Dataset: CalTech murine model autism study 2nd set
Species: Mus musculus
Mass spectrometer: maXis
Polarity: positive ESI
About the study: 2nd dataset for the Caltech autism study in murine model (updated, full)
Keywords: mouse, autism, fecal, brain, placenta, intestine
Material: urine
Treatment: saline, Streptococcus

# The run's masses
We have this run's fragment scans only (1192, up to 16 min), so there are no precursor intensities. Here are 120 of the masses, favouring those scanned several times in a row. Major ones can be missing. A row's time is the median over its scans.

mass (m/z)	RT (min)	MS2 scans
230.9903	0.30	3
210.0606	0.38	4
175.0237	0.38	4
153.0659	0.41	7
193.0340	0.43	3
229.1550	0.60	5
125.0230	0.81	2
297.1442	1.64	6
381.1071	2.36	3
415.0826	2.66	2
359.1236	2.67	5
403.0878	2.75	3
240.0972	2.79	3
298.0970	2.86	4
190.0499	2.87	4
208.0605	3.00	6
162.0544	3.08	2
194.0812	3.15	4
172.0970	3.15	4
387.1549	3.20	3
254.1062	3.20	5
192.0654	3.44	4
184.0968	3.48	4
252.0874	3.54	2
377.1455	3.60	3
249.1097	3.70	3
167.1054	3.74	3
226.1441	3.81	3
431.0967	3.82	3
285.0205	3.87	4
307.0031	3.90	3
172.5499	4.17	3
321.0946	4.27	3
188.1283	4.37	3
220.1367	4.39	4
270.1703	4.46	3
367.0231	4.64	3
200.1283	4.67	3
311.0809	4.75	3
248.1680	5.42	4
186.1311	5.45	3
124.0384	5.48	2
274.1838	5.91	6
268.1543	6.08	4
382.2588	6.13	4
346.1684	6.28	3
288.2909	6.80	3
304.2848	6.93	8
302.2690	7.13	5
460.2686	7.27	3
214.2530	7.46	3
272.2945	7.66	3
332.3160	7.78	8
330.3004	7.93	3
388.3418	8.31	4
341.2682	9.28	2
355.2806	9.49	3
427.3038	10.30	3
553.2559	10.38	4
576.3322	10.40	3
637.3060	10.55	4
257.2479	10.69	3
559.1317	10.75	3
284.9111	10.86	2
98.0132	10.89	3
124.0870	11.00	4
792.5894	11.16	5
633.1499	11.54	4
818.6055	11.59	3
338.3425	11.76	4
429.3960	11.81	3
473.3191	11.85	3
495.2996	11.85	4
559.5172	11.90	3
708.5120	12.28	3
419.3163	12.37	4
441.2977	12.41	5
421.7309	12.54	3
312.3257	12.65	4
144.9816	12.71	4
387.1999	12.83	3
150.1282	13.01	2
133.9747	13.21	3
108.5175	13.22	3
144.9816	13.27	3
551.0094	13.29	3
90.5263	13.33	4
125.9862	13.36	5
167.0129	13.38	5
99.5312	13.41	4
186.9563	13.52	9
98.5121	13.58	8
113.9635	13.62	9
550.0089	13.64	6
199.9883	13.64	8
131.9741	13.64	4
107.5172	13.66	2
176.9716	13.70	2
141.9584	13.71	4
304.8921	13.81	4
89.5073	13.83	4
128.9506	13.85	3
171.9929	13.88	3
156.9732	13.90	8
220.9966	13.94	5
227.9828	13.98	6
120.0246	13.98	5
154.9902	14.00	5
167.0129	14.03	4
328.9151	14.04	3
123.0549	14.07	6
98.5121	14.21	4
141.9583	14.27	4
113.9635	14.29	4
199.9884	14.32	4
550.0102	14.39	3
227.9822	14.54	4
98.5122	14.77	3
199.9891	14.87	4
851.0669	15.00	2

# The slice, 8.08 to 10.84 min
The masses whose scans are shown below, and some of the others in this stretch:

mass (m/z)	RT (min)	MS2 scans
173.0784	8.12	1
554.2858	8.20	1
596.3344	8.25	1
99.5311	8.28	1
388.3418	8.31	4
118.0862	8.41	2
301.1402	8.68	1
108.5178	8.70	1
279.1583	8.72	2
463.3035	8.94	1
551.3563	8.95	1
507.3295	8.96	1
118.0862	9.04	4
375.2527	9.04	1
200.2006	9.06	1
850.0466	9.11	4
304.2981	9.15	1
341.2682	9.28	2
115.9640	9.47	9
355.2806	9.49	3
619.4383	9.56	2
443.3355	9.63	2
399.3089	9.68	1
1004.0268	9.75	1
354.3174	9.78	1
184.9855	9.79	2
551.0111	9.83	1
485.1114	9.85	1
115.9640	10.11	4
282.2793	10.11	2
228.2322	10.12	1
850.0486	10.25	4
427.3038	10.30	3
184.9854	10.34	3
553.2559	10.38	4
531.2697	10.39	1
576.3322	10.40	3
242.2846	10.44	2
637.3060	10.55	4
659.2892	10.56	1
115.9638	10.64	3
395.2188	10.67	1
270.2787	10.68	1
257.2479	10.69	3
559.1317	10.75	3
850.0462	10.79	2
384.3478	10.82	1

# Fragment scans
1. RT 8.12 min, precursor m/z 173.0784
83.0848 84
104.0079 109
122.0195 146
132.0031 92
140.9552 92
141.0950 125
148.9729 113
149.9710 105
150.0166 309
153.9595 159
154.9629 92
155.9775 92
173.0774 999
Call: Tentative composition C6H14NaO4+. The call may need more than this one scan.

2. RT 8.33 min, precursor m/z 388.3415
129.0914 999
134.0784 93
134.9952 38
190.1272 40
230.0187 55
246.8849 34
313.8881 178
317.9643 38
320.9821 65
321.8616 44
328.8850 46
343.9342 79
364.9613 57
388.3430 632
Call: Tentative formulas, best first: C22H46NO4+, score 0.08.

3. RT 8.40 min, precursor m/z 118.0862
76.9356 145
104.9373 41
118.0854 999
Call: Tentative composition C5H12NO2+. This scan alone may not settle the call.

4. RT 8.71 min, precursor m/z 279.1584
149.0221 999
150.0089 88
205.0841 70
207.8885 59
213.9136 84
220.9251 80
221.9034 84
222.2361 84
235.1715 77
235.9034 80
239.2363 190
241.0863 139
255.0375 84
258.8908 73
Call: Ion formula C16H23O4+; adduct and structure open. This scan alone may not settle the call.

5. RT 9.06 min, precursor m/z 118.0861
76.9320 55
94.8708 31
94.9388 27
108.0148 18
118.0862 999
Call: Tentative composition C5H12NO2+.

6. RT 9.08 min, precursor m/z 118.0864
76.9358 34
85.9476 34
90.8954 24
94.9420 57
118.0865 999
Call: Tentative composition C5H12NO2+.

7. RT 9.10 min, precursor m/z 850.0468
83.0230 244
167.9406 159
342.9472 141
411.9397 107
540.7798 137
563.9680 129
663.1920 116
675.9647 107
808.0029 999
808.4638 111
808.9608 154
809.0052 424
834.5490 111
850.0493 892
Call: Precursor loses C3H6 to 808.0029.

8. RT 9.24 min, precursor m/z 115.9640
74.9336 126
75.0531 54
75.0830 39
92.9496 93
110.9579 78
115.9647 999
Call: Likely inorganic or metal-containing ion. This scan alone may not settle the call.

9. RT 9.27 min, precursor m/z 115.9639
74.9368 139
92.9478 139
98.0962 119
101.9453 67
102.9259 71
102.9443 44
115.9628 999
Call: Likely inorganic or metal-containing ion. This scan alone may not settle the call.

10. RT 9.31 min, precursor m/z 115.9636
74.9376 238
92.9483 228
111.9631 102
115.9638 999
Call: Likely inorganic or metal-containing ion. This scan alone may not settle the call.

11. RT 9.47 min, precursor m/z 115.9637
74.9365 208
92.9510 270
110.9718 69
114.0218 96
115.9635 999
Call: Likely inorganic or metal-containing ion. This scan alone may not settle the call.

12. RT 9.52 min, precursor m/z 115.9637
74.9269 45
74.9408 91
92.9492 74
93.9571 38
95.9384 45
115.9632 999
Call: Likely inorganic or metal-containing ion. This scan alone may not settle the call.

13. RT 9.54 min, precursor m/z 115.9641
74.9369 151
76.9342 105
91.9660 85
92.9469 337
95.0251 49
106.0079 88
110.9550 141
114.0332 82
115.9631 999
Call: Likely nickel adduct ion: NiC2H4NO+.

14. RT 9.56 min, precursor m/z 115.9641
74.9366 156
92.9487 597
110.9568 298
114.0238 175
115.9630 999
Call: Likely inorganic or metal-containing ion. This scan alone may not settle the call.

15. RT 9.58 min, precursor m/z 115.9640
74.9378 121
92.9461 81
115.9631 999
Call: Likely inorganic or metal-containing ion. This scan alone may not settle the call.

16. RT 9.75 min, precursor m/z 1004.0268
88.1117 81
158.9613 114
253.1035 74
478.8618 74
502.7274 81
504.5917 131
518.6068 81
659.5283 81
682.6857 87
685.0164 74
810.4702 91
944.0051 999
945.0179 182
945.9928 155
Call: Precursor loses C2H4O2 to 944.0051.

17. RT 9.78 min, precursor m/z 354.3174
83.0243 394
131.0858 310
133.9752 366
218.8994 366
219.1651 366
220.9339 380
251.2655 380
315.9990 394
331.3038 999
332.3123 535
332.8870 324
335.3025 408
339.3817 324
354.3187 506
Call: No confident match or formula.

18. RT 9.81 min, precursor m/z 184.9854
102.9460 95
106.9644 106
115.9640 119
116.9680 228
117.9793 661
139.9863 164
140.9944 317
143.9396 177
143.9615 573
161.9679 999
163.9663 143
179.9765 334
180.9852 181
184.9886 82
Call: Likely inorganic or metal-containing ion.

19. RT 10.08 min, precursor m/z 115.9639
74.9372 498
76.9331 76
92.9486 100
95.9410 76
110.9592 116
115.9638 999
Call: Likely inorganic or metal-containing ion. This scan alone may not settle the call.

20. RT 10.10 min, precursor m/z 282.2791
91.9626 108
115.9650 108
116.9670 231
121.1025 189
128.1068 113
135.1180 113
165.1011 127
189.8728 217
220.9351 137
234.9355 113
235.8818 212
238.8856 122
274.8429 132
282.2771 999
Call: Unassigned.

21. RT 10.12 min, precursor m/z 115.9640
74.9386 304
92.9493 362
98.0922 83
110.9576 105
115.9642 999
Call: Likely inorganic or metal-containing ion.

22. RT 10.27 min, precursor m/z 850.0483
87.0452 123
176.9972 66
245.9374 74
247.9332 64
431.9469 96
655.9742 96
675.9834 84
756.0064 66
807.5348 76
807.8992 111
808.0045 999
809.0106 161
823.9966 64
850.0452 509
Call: Precursor loses C3H6 to 808.0045.

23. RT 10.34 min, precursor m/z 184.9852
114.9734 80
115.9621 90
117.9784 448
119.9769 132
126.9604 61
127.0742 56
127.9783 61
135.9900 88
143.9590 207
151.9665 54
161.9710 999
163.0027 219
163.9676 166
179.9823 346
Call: Likely inorganic or metal-containing ion.

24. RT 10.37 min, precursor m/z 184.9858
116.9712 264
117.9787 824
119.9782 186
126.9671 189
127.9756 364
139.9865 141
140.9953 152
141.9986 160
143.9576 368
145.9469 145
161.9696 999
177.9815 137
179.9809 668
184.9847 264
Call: Likely inorganic or metal-containing ion.

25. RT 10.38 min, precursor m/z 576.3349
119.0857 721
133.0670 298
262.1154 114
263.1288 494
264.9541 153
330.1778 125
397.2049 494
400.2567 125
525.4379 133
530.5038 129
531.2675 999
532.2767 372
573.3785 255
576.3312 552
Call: Tentative composition C36H42N5O2+.

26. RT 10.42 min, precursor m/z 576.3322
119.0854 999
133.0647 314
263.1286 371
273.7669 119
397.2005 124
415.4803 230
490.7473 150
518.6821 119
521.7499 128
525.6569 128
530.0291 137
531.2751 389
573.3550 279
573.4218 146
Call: Precursor loses C2H7N to 531.2751.

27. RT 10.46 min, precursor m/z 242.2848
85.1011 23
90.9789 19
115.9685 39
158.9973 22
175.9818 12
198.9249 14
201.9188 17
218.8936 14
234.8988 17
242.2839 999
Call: Ion formula C16H36N+; adduct and structure open.

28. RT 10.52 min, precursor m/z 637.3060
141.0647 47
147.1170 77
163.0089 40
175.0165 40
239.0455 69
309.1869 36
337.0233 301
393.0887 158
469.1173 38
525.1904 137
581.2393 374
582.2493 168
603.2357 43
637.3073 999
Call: Tentatively Neomycin, NCC1OC(OC2C(CO)OC(OC3C(O)C(N)CC(N)C3OC3OC(CN)C(O)C(O)C3N)C2O)C(N)C(O)C1O or a related isomer (C23H46N6O13, [M+Na]+). This scan alone may not settle the call.
Fragment ions: 637.3073: C23H46N6NaO13+ (precursor); 581.2393: C19H38N6NaO13+ loss of C4H8; 469.1173: C11H22N6NaO13+ loss of C12H24; 393.0887: C10H18N4NaO11+; 147.1170: C11H15+

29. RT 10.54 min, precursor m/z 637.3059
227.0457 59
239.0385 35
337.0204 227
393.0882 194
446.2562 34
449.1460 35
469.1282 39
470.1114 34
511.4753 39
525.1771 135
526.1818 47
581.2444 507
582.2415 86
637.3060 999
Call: Tentative composition C23H46N6NaO13+.
Fragment ions: 637.3060: C23H46N6NaO13+ (precursor); 581.2444: C19H38N6NaO13+ loss of C4H8; 525.1771: C15H30N6NaO13+ loss of C8H16; 446.2562: C17H37N5NaO7+ loss of C6H9NO6

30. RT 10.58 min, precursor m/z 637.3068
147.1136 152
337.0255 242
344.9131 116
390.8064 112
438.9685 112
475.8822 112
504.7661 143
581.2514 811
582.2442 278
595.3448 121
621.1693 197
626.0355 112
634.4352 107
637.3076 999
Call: Tentative composition C23H46N6NaO13+. This scan alone may not settle the call.

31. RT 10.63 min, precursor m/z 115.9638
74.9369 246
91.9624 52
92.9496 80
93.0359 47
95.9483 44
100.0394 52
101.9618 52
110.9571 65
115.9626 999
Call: Likely inorganic or metal-containing ion. This scan alone may not settle the call.

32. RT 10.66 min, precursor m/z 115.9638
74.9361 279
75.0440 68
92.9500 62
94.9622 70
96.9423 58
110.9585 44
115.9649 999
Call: Likely inorganic or metal-containing ion.

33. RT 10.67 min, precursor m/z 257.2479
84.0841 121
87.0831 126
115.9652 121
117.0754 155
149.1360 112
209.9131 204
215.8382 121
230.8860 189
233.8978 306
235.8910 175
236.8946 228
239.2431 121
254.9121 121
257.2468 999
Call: Tentative composition C16H33O2+. Some main peaks are unassigned, so the spectrum may be mixed.

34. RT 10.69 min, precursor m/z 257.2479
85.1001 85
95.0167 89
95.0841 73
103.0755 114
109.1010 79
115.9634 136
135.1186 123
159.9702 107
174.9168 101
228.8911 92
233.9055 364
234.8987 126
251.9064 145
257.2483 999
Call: Ion C16H33O2+, likely [M+H]+ of C16H32O2; structure open.

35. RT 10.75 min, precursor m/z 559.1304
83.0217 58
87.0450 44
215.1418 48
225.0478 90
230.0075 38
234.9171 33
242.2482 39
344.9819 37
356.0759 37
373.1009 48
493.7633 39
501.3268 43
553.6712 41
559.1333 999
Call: No confident match or formula.

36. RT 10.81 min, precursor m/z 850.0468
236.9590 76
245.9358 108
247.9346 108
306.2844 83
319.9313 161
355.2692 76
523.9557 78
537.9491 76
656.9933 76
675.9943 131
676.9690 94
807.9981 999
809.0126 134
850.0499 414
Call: Precursor loses C3H6 to 807.9981.

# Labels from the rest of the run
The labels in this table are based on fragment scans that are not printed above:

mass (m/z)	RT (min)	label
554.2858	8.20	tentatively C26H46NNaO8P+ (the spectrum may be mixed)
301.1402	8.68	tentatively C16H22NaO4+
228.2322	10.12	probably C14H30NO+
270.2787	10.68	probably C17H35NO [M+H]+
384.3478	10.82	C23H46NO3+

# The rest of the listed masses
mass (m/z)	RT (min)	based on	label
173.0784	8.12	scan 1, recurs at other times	tentatively C6H14NaO4+ (perhaps background, or a peak's tail)
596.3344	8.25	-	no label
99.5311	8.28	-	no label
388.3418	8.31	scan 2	no label
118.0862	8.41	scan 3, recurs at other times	tentatively C5H12NO2+ (perhaps background, or a peak's tail)
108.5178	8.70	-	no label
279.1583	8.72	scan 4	probably C16H23O4+
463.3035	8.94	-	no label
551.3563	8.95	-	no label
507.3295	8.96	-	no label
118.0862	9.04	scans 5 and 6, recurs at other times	tentatively C5H12NO2+ (perhaps background, or a peak's tail)
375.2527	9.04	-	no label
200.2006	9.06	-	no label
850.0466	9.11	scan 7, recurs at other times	no label (perhaps background, or a peak's tail)
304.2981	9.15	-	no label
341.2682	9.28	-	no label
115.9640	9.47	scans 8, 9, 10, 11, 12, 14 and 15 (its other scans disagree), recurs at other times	probably an inorganic or metal-containing ion (perhaps background, or a peak's tail)
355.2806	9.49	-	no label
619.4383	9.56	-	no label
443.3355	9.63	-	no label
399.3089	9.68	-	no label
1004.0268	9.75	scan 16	no label
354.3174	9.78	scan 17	no label
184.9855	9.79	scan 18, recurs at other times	probably an inorganic or metal-containing ion (perhaps background, or a peak's tail)
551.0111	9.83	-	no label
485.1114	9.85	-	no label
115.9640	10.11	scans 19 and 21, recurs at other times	probably an inorganic or metal-containing ion (perhaps background, or a peak's tail)
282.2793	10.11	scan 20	no label
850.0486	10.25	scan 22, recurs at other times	no label (perhaps background, or a peak's tail)
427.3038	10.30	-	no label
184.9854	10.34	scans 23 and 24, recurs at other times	probably an inorganic or metal-containing ion (perhaps background, or a peak's tail)
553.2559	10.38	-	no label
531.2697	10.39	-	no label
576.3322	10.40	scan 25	tentatively C36H42N5O2+
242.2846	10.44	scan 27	probably C16H36N+
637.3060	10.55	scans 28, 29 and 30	tentatively Neomycin or an isomer, C23H46N6O13 [M+Na]+
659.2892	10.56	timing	probably [M+2Na-H]+ of the molecule that gives 637.3060 (tentatively Neomycin or an isomer)
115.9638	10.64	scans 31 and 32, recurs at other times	probably an inorganic or metal-containing ion (perhaps background, or a peak's tail)
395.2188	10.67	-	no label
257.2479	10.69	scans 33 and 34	probably C16H32O2 [M+H]+
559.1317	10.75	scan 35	no label
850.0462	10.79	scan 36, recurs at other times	no label (perhaps background, or a peak's tail)

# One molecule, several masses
- At 10.55 min, 2 masses probably come from one molecule, tentatively Neomycin or an isomer (C23H46N6O13): 637.3060 [M+Na]+ and 659.2892 [M+2Na-H]+.